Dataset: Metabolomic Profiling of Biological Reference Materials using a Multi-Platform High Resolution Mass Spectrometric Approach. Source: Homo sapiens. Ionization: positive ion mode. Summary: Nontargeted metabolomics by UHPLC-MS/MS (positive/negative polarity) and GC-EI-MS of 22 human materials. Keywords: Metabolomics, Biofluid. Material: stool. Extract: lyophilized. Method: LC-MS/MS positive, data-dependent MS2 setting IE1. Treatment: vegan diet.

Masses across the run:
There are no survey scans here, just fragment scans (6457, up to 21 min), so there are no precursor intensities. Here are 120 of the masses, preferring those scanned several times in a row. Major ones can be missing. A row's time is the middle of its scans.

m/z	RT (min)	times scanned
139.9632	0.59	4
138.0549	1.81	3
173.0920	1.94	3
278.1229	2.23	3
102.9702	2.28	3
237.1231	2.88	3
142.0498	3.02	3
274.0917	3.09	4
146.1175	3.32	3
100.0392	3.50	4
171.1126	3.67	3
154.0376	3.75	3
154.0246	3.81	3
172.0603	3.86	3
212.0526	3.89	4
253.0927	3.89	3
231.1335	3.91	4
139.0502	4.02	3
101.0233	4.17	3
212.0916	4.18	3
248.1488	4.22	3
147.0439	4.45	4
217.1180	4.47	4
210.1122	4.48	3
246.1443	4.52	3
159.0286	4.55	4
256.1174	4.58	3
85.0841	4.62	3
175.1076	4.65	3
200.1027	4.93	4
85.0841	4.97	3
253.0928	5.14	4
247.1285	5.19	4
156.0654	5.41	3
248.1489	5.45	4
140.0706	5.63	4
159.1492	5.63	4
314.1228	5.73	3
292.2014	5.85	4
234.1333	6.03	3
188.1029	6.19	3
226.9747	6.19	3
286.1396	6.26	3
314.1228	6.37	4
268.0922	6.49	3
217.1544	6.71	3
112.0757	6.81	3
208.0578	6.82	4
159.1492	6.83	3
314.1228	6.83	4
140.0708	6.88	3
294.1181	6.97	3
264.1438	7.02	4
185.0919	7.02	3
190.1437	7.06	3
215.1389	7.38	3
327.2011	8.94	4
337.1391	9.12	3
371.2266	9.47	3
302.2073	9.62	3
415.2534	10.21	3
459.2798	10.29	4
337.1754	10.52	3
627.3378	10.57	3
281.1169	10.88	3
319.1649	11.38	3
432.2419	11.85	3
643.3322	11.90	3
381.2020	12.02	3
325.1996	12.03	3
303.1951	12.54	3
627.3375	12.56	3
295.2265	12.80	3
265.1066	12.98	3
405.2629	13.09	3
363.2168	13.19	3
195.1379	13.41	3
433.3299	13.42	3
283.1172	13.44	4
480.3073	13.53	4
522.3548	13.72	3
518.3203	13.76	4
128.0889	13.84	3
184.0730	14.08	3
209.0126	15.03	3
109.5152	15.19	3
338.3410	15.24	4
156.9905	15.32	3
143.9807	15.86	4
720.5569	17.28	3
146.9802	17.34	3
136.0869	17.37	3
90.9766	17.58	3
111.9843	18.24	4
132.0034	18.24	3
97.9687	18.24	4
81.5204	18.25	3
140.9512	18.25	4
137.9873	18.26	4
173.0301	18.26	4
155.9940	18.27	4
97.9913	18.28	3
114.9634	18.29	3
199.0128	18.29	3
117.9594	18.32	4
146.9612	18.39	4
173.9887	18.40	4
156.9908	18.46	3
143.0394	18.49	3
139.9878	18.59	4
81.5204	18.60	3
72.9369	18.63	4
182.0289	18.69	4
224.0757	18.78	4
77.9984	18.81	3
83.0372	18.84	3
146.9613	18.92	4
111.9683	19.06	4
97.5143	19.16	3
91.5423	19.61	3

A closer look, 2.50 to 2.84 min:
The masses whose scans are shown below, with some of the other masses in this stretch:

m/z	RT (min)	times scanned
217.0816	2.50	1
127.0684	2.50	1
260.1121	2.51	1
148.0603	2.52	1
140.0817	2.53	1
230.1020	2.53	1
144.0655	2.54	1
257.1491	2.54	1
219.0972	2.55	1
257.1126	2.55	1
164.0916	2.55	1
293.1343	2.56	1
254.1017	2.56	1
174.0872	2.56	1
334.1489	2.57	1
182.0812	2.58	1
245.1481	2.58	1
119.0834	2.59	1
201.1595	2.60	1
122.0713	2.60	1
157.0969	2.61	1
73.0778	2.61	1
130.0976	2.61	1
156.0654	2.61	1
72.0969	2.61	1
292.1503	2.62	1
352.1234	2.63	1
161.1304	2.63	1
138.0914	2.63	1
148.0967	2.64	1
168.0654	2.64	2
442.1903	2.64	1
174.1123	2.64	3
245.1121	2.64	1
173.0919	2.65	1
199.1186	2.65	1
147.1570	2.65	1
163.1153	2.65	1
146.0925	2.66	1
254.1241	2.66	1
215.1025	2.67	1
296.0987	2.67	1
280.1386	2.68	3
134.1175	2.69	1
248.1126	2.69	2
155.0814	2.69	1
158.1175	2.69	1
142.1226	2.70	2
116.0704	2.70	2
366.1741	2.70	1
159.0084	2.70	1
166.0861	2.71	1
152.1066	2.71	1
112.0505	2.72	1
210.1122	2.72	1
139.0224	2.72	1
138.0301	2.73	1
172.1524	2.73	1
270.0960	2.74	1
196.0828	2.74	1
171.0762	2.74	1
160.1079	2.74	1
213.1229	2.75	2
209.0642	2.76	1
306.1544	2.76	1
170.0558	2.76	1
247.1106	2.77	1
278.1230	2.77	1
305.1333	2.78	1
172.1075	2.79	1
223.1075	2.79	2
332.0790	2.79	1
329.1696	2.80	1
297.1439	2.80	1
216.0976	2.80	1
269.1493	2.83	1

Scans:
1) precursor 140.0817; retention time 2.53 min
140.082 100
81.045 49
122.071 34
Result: Likely 4-Amino-5-hydroxymethyl-2-methylpyrimidine, Cc1ncc(CO)c(=N)[nH]1 (C6H9N3O, [M+H]+). Likely class: Diazines.
Fragment ions: 81.045 = C4H5N2+ (loss of C2H5NO); 122.071 = C6H8N3+ (loss of H2O); 140.082 = C6H10N3O+ precursor
Chance of each structure for C6H9N3O [M+H]+: 4-Amino-5-hydroxymethyl-2-methylpyrimidine, Cc1ncc(CO)c(=N)[nH]1 80%; something else 20%

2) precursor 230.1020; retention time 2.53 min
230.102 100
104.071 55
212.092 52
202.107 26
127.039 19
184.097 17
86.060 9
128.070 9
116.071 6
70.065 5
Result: Ion formula C10H16NO5+; adduct and structure open.
Fragment ions: 70.065 = C4H8N+; 86.060 = C4H8NO+; 104.071 = C4H10NO2+; 116.071 = C5H10NO2+; 127.039 = C6H7O3+; 128.070 = C6H10NO2+; 184.097 = C9H14NO3+ (loss of CH2O2); 202.107 = C9H16NO4+ (loss of CO); 212.092 = C10H14NO4+ (loss of H2O); 230.102 = C10H16NO5+ precursor

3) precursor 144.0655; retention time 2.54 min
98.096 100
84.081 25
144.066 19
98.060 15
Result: C6H10NO3+; most likely C6H9NO3 as [M+H]+. No structure assigned.

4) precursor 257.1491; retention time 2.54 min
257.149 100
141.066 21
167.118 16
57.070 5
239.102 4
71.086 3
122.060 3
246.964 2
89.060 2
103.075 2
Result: C12H21N2O4+; most likely C12H20N2O4 as [M+H]+. No structure assigned.
Fragment ions: 57.070 = C4H9+; 71.086 = C5H11+; 89.060 = C4H9O2+; 103.075 = C5H11O2+; 122.060 = C7H8NO+; 141.066 = C6H9N2O2+; 167.118 = C9H15N2O+ (loss of C3H6O3); 257.149 = C12H21N2O4+ precursor

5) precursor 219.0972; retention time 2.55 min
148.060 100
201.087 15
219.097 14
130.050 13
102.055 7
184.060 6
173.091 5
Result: Likely Alanine glutamate, CC(N)C(=O)NC(CCC(=O)O)C(=O)O or a close isomer (C8H14N2O5, [M+H]+). Likely class: Carboxylic acids and derivatives.
Fragment ions: 102.055 = C4H8NO2+; 130.050 = C5H8NO3+ (loss of C3H7NO2); 148.060 = C5H10NO4+ (loss of C3H5NO); 184.060 = C8H10NO4+ (loss of H2O + NH3); 201.087 = C8H13N2O4+ (loss of H2O); 219.097 = C8H15N2O5+ precursor

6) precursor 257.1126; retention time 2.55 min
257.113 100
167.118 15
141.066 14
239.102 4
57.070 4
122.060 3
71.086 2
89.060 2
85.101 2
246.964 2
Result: C11H17N2O5+; most likely C11H16N2O5 as [M+H]+. No structure assigned.
Fragment ions: 57.070 = C4H9+; 71.086 = C5H11+; 85.101 = C6H13+; 89.060 = C4H9O2+; 122.060 = C7H8NO+; 141.066 = C6H9N2O2+; 167.118 = C9H15N2O+ (loss of C2H2O4); 239.102 = C11H15N2O4+ (loss of H2O); 257.113 = C11H17N2O5+ precursor

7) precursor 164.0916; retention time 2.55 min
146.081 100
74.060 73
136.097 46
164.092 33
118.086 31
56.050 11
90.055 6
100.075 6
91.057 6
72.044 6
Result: C6H14NO4+; most likely C6H13NO4 as [M+H]+. No structure assigned.
Fragment ions: 56.050 = C3H6N+; 72.044 = C3H6NO+ (loss of C3H8O3); 74.060 = C3H8NO+ (loss of C3H6O3); 90.055 = C3H8NO2+ (loss of C3H6O2); 100.075 = C5H10NO+ (loss of CH2O2 + H2O); 118.086 = C5H12NO2+ (loss of CH2O2); 136.097 = C5H14NO3+ (loss of CO); 146.081 = C6H12NO3+ (loss of H2O); 164.092 = C6H14NO4+ precursor
Chance of each structure for C6H13NO4 [M+H]+: N-(2,3-dihydroxypropyl)-N-(2-hydroxyethyl)formamide, O=CN(CCO)CC(O)CO 28%; something else 72%

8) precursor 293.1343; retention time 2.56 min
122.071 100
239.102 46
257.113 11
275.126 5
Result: Best ion formula, uncertain: C11H21N2O7+. This scan alone may not settle the call.

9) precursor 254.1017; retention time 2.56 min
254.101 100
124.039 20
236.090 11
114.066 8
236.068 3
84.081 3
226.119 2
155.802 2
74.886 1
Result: Best ion formula, uncertain: C12H16NO5+. Another ion of the same compound would help confirm this.
Fragment ions: 236.068 = C12H12O5+•; 254.101 = C12H16NO5+ precursor

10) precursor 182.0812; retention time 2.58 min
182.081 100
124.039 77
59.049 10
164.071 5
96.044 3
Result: C9H12NO3+; most likely C9H11NO3 as [M+H]+. No structure assigned. Likely class: Pyridines and derivatives.
Fragment ions: 59.049 = C3H7O+; 96.044 = C5H6NO+ (loss of C4H6O2); 124.039 = C6H6NO2+ (loss of C3H6O); 164.071 = C9H10NO2+ (loss of H2O); 182.081 = C9H12NO3+ precursor
Chance of each structure for C9H11NO3 [M+H]+: 2-methoxyethyl pyridine-2-carboxylate, COCCOC(=O)c1ccccn1 19%; 3-hydroxypropyl pyridine-2-carboxylate, O=C(OCCCO)c1ccccn1 6%; something else 75%

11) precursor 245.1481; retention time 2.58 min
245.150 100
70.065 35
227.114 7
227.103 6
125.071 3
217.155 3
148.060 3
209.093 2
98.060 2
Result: By mass alone: 125.071 C6H9N2O+, 98.060 C5H8NO+, 70.065 C4H8N+. Often a marker: 70.065 (proline immonium); isomers are possible. Formula: undetermined. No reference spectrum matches.

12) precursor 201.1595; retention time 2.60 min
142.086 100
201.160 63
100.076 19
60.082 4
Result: Ion formula C10H21N2O2+; adduct and structure open.
Fragment ions: 60.082 = C3H10N+; 100.076 = C5H10NO+; 142.086 = C7H12NO2+ (loss of C3H9N); 201.160 = C10H21N2O2+ precursor
Chance of each structure for C10H21N2O2 [M]+: CC(=O)CC(C[N+](C)(C)C)NC(C)=O (in silico) 14%; CC(=O)NC(=O)CCCC[N+](C)(C)C (in silico) 5%; something else 81%

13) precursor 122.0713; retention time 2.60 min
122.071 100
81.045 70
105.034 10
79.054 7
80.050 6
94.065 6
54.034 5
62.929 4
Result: Ion formula C6H8N3+; adduct and structure open.
Fragment ions: 54.034 = C3H4N+ (loss of C3H4N2); 80.050 = C5H6N+ (loss of CH2N2); 81.045 = C4H5N2+ (loss of C2H3N); 122.071 = C6H8N3+ precursor

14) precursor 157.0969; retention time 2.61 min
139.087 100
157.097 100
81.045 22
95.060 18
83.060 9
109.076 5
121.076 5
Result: C7H13N2O2+; most likely C7H12N2O2 as [M+H]+. No structure assigned.
Fragment ions: 81.045 = C4H5N2+ (loss of C3H8O2); 83.060 = C4H7N2+ (loss of C3H6O2); 95.060 = C5H7N2+ (loss of C2H6O2); 109.076 = C6H9N2+ (loss of CH4O2); 121.076 = C7H9N2+ (loss of 2 H2O); 139.087 = C7H11N2O+ (loss of H2O); 157.097 = C7H13N2O2+ precursor

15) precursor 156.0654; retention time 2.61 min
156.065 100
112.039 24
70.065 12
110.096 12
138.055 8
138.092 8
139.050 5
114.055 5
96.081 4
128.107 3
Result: Ion formula C7H10NO3+; adduct and structure open.
Fragment ions: 70.065 = C4H8N+ (loss of C3H2O3); 112.039 = C5H6NO2+ (loss of C2H4O); 114.055 = C5H8NO2+ (loss of C2H2O); 138.055 = C7H8NO2+ (loss of H2O); 156.065 = C7H10NO3+ precursor
Chance of each structure for C7H9NO3 [M+H]+: 3-hydroxy-1-(2-hydroxyethyl)pyridin-4-one, O=c1ccn(CCO)cc1O 8%; 3-hydroxy-1-(2-hydroxyethyl)pyridin-2-one, O=c1c(O)cccn1CCO 5%; something else 87%

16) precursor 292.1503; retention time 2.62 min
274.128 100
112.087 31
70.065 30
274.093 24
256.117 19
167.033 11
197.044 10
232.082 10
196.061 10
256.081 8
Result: Best ion formula, uncertain: C11H22N3O6+. Another ion of the same compound would help confirm this.

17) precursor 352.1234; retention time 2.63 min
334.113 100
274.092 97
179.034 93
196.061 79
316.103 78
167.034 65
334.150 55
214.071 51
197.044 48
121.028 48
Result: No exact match. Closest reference: N-acetylneuraminate, CC(O)=NC1C(O)CC(O)(C(=O)O)OC1C(O)C(O)CO ([M+H]+ 310.1133), shifted by +42.0106 (+C2H2O). So [M+H]+ of C13H21NO10. Suggests an acetyl group added. The scaffold is a hypothesis.
Fragment ions: 121.028 = C7H5O2+; 167.034 = C8H7O4+; 179.034 = C9H7O4+; 214.071 = C9H12NO5+; 274.092 = C11H16NO7+ (loss of C2H6O3); 316.103 = C13H18NO8+ (loss of 2 H2O); 334.113 = C13H20NO9+ (loss of H2O)

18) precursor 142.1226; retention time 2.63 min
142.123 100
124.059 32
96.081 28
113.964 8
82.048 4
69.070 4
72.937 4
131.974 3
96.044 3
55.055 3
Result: Ion formula C8H16NO+; adduct and structure open.

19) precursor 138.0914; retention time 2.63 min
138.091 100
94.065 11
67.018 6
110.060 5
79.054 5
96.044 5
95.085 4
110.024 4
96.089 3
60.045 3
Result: Ion formula C8H12NO+; adduct and structure open.
Fragment ions: 60.045 = C2H6NO+ (loss of C6H6); 67.018 = C4H3O+ (loss of C4H9N); 79.054 = C6H7+ (loss of C2H5NO); 94.065 = C6H8N+ (loss of C2H4O); 95.085 = C7H11+ (loss of HNCO); 96.044 = C5H6NO+ (loss of C3H6); 110.060 = C6H8NO+ (loss of C2H4); 138.091 = C8H12NO+ precursor

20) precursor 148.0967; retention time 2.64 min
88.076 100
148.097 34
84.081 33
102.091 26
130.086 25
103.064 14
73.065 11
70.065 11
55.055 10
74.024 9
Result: Ion formula C6H14NO3+; adduct and structure open. Likely class: Carboxylic acids and derivatives.
Fragment ions: 55.055 = C4H7+ (loss of C2H7NO3); 70.065 = C4H8N+ (loss of C2H6O3); 73.065 = C4H9O+ (loss of C2H5NO2); 74.024 = C2H4NO2+ (loss of C4H10O); 84.081 = C5H10N+ (loss of CH2O2 + H2O); 88.076 = C4H10NO+ (loss of C2H4O2); 102.091 = C5H12NO+ (loss of CH2O2); 130.086 = C6H12NO2+ (loss of H2O); 148.097 = C6H14NO3+ precursor

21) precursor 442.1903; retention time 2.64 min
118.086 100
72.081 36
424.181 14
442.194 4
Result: C17H32NO12+; most likely C17H31NO12 as [M+H]+. No structure assigned.
Fragment ions: 72.081 = C4H10N+; 118.086 = C5H12NO2+; 424.181 = C17H30NO11+ (loss of H2O); 442.194 = C17H32NO12+ precursor

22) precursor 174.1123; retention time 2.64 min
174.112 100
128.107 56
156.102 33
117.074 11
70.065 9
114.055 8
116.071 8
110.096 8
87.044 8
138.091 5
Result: Ion formula C8H16NO3+; adduct and structure open. Likely class: Carboxylic acids and derivatives.
Fragment ions: 70.065 = C4H8N+; 87.044 = C4H7O2+ (loss of C4H9NO); 110.096 = C7H12N+ (loss of CH2O2 + H2O); 114.055 = C5H8NO2+ (loss of C3H8O); 116.071 = C5H10NO2+ (loss of C3H6O); 128.107 = C7H14NO+ (loss of CH2O2); 138.091 = C8H12NO+ (loss of 2 H2O); 156.102 = C8H14NO2+ (loss of H2O); 174.112 = C8H16NO3+ precursor

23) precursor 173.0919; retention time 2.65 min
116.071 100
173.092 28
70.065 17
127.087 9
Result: [M+H]+ of C7H12N2O3: Glycyl-L-proline, NCC(=O)N1CCCC1C(=O)O, or an isomer much like it. Likely class: Carboxylic acids and derivatives.
Fragment ions: 70.065 = C4H8N+; 116.071 = C5H10NO2+ (loss of C2H3NO); 127.087 = C6H11N2O+ (loss of CH2O2); 173.092 = C7H13N2O3+ precursor

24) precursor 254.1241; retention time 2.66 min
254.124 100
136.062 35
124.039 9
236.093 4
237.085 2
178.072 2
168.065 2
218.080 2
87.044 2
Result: By mass alone: 136.062 C5H6N5+. Often a marker: 136.062 (protonated adenine); isomers are possible. Candidate ion formulas, none certain: C10H16N5O3+ 0.11. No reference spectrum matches.

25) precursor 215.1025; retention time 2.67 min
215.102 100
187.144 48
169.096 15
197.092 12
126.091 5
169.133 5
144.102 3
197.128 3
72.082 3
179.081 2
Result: C9H15N2O4+; most likely C9H14N2O4 as [M+H]+. No structure assigned.

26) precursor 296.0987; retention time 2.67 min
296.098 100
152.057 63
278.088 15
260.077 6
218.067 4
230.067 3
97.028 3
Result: C11H14N5O5+; most likely C11H13N5O5 as [M+H]+. No structure assigned.
Fragment ions: 97.028 = C5H5O2+; 152.057 = C5H6N5O+; 218.067 = C9H8N5O2+ (loss of C2H6O3); 230.067 = C10H8N5O2+; 260.077 = C11H10N5O3+ (loss of 2 H2O); 278.088 = C11H12N5O4+ (loss of H2O); 296.098 = C11H14N5O5+ precursor

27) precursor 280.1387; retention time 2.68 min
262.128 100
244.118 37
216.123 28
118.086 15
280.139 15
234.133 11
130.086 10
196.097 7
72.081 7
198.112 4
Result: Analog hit: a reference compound | CC(C)CC(NC(C=O)C(O)C(O)C(O)CO)C(=O)O | [M+H]+ | delta -14.0157 | -CH2. That gives C11H21NO7 ([M+H]+). Suggests one CH2 fewer (demethylated form or lower homolog). The link is tentative.
Fragment ions: 72.081 = C4H10N+; 118.086 = C5H12NO2+; 196.097 = C10H14NO3+; 198.112 = C10H16NO3+; 216.123 = C10H18NO4+ (loss of CH2O2 + H2O); 234.133 = C10H20NO5+ (loss of CH2O2); 244.118 = C11H18NO5+ (loss of 2 H2O); 262.128 = C11H20NO6+ (loss of H2O); 280.139 = C11H22NO7+ precursor

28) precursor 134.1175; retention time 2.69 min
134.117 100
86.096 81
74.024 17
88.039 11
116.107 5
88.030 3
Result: Ion formula C6H16NO2+; adduct and structure open. Likely class: Organonitrogen compounds.
Fragment ions: 86.096 = C5H12N+ (loss of CH4O2); 116.107 = C6H14NO+ (loss of H2O); 134.117 = C6H16NO2+ precursor

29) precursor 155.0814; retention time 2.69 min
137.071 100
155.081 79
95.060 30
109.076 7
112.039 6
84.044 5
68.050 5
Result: C7H11N2O2+; most likely C7H10N2O2 as [M+H]+. No structure assigned.
Fragment ions: 68.050 = C4H6N+ (loss of C3H5NO2); 84.044 = C4H6NO+ (loss of C3H5NO); 95.060 = C5H7N2+ (loss of C2H4O2); 109.076 = C6H9N2+ (loss of CH2O2); 112.039 = C5H6NO2+ (loss of C2H5N); 137.071 = C7H9N2O+ (loss of H2O); 155.081 = C7H11N2O2+ precursor

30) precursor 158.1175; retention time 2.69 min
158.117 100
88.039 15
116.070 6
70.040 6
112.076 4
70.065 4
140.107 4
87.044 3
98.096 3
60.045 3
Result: C8H16NO2+; most likely C8H15NO2 as [M+H]+. No structure assigned. Likely class: Carboxylic acids and derivatives.
Fragment ions: 60.045 = C2H6NO+ (loss of C6H10O); 70.065 = C4H8N+ (loss of C4H8O2); 87.044 = C4H7O2+ (loss of C4H9N); 88.039 = C3H6NO2+ (loss of C5H10); 98.096 = C6H12N+ (loss of C2H4O2); 112.076 = C6H10NO+ (loss of C2H6O); 116.070 = C5H10NO2+ (loss of C3H6); 140.107 = C8H14NO+ (loss of H2O); 158.117 = C8H16NO2+ precursor

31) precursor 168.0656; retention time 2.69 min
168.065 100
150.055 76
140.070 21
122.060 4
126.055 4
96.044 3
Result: C8H10NO3+; most likely C8H9NO3 as [M+H]+. No structure assigned.
Fragment ions: 96.044 = C5H6NO+ (loss of C3H4O2); 122.060 = C7H8NO+ (loss of CH2O2); 126.055 = C6H8NO2+ (loss of C2H2O); 140.070 = C7H10NO2+ (loss of CO); 150.055 = C8H8NO2+ (loss of H2O); 168.065 = C8H10NO3+ precursor
Chance of each structure for C8H9NO3 [M+H]+: Pyridoxal, Cc1ncc(CO)c(C=O)c1O 16%; 3-(5-hydroxy-2-pyridinyl)propanoic acid, O=C(O)CCc1ccc(O)cn1 6%; 3-(3-hydroxy-2-pyridinyl)propanoic acid, O=C(O)CCc1ncccc1O 6%; something else 72%

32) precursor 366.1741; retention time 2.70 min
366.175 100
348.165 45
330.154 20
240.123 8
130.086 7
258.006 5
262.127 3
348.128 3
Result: Losses from the precursor: H2O to 348.165, 2 H2O to 330.154. By mass alone: 130.086 C6H12NO2+. Formula: undetermined. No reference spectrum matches.

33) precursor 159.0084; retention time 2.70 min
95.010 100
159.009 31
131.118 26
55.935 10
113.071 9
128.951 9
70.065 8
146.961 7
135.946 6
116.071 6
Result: [M+Na]+ of C4H8O3S; best candidate, uncertain: 3-methylsulfinylpropanoic acid, C[S+]([O-])CCC(=O)O. Likely class: Sulfoxides. Another ion of the same compound would help confirm this.
Fragment ions: 95.010 = C3H4NaO2+ (loss of CH4OS); 159.009 = C4H8NaO3S+ precursor

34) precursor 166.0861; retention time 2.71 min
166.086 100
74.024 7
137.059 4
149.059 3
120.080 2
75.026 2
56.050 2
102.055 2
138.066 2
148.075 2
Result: Ion formula C9H12NO2+; adduct and structure open.
Fragment ions: 56.050 = C3H6N+; 74.024 = C2H4NO2+ (loss of C7H8); 102.055 = C4H8NO2+ (loss of C5H4); 120.080 = C8H10N+ (loss of CH2O2); 137.059 = C8H9O2+ (loss of CH3N); 148.075 = C9H10NO+ (loss of H2O); 149.059 = C9H9O2+ (loss of NH3); 166.086 = C9H12NO2+ precursor

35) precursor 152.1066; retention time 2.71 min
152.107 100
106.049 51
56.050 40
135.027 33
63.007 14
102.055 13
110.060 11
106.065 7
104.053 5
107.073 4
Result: C9H14NO+; most likely C9H13NO as [M+H]+. No structure assigned.

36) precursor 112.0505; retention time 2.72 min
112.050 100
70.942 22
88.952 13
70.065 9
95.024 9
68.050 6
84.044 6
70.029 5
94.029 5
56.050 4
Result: C4H6N3O+; most likely C4H5N3O as [M+H]+. No structure assigned.

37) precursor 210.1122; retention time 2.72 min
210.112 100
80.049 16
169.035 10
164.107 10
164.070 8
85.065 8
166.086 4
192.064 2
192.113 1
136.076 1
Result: C11H16NO3+; most likely C11H16NO3 as [M]+. No structure assigned.
Fragment ions: 80.049 = C5H6N+; 85.065 = C5H9O+; 136.076 = C8H10NO+ (loss of C3H6O2); 164.070 = C9H10NO2+ (loss of C2H6O); 164.107 = C10H14NO+ (loss of CH2O2); 166.086 = C9H12NO2+ (loss of C2H4O); 210.112 = C11H16NO3+ precursor
Chance of each structure for C11H16NO3 [M]+: O=C(O)C(O)CCCC[n+]1ccccc1 (in silico) 15%; something else 85%

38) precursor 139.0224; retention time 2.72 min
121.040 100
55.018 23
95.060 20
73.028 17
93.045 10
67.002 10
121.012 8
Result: By mass alone: 73.028 C3H5O2+, 55.018 C3H3O+. Formula: undetermined. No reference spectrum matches.

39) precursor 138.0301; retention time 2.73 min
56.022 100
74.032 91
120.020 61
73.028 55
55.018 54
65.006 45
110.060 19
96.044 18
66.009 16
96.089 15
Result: Ion formula C4H9O3S+; adduct and structure open. What was isolated is the M+1 isotope of that ion.

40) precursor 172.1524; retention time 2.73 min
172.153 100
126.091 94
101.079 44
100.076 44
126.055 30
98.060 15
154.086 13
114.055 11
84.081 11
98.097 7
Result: Ion formula C9H19N2O+; adduct and structure open. What was isolated is the M+1 isotope of that ion.

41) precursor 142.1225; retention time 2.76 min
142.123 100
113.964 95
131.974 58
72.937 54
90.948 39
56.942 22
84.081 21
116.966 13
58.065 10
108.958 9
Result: Likely inorganic or metal-containing ion.

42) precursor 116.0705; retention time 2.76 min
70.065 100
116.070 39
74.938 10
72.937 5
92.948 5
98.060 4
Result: Ion formula C5H10NO2+; adduct and structure open. Likely class: Carboxylic acids and derivatives.
Fragment ions: 70.065 = C4H8N+ (loss of CH2O2); 98.060 = C5H8NO+ (loss of H2O); 116.070 = C5H10NO2+ precursor
Chance of each structure for C5H9NO2 [M+H]+: Proline, O=C(O)C1CCCN1 41%; something else 59%

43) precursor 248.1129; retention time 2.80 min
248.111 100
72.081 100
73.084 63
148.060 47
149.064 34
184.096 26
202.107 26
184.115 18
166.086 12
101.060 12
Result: C10H18NO6+; most likely C10H17NO6 as [M+H]+. No structure assigned. Likely class: Carboxylic acids and derivatives.
Fragment ions: 72.081 = C4H10N+; 101.060 = C5H9O2+; 148.060 = C5H10NO4+; 166.086 = C9H12NO2+; 184.096 = C9H14NO3+ (loss of CH2O2 + H2O); 202.107 = C9H16NO4+ (loss of CH2O2); 248.111 = C10H18NO6+ precursor

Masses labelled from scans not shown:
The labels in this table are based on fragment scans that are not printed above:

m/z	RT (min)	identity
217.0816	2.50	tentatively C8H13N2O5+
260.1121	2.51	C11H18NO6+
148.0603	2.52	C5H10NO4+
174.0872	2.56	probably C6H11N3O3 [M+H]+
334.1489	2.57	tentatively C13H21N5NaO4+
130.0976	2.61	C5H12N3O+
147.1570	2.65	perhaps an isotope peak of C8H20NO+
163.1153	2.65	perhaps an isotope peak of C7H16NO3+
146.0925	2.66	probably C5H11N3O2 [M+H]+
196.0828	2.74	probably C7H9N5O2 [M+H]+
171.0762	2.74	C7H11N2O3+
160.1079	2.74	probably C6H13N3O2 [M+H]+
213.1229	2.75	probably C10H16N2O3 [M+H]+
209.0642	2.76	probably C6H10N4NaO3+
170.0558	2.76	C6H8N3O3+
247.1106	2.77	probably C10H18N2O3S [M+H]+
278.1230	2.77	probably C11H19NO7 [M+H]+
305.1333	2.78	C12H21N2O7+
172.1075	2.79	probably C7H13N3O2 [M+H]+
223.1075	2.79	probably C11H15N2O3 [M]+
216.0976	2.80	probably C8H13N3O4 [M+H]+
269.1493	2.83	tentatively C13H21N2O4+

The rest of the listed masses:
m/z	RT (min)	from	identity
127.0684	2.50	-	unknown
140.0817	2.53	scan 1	likely 4-Amino-5-hydroxymethyl-2-methylpyrimidine, C6H9N3O [M+H]+
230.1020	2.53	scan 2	C10H16NO5+
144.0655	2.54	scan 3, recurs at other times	probably C6H9NO3 [M+H]+ (perhaps background, or a peak's tail)
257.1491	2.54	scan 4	probably C12H20N2O4 [M+H]+
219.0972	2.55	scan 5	likely Alanine glutamate or an isomer, C8H14N2O5 [M+H]+
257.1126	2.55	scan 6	probably C11H16N2O5 [M+H]+
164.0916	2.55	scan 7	probably C6H13NO4 [M+H]+
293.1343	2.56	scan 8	tentatively C11H21N2O7+
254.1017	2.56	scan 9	tentatively C12H16NO5+
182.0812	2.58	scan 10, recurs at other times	probably C9H11NO3 [M+H]+ (perhaps background, or a peak's tail)
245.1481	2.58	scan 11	unknown
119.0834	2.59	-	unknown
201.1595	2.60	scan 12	C10H21N2O2+
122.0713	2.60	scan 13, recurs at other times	C6H8N3+ (perhaps background, or a peak's tail)
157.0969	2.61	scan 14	probably C7H12N2O2 [M+H]+
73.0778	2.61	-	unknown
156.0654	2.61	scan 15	C7H10NO3+
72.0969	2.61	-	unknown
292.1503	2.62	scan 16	tentatively C11H22N3O6+
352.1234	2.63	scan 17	probably C13H21NO10 [M+H]+
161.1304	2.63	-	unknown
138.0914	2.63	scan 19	C8H12NO+
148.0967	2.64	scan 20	C6H14NO3+
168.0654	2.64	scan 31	probably C8H9NO3 [M+H]+
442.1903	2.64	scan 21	probably C17H31NO12 [M+H]+
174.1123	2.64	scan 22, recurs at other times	C8H16NO3+ (perhaps background, or a peak's tail)
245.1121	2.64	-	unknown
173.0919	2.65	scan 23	Glycyl-L-proline or an isomer, C7H12N2O3 [M+H]+
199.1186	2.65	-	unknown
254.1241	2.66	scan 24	unknown
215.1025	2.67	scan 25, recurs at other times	probably C9H14N2O4 [M+H]+ (perhaps background, or a peak's tail)
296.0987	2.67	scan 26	probably C11H13N5O5 [M+H]+
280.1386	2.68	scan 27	probably C11H21NO7 [M+H]+
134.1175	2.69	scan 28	C6H16NO2+
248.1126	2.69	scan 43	probably C10H17NO6 [M+H]+
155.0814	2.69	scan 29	probably C7H10N2O2 [M+H]+
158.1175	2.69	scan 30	probably C8H15NO2 [M+H]+
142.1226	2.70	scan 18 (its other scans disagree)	probably C8H16NO+
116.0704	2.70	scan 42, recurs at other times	C5H10NO2+ (perhaps background, or a peak's tail)
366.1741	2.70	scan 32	unknown
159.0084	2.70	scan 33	tentatively 3-methylsulfinylpropanoic acid, C4H8O3S [M+Na]+
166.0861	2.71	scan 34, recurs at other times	C9H12NO2+ (perhaps background, or a peak's tail)
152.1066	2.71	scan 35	probably C9H13NO [M+H]+
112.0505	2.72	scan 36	probably C4H5N3O [M+H]+
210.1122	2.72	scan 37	probably C11H16NO3 [M]+
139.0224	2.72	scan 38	unknown
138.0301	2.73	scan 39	perhaps an isotope peak of C4H9O3S+
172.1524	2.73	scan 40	perhaps an isotope peak of C9H19N2O+
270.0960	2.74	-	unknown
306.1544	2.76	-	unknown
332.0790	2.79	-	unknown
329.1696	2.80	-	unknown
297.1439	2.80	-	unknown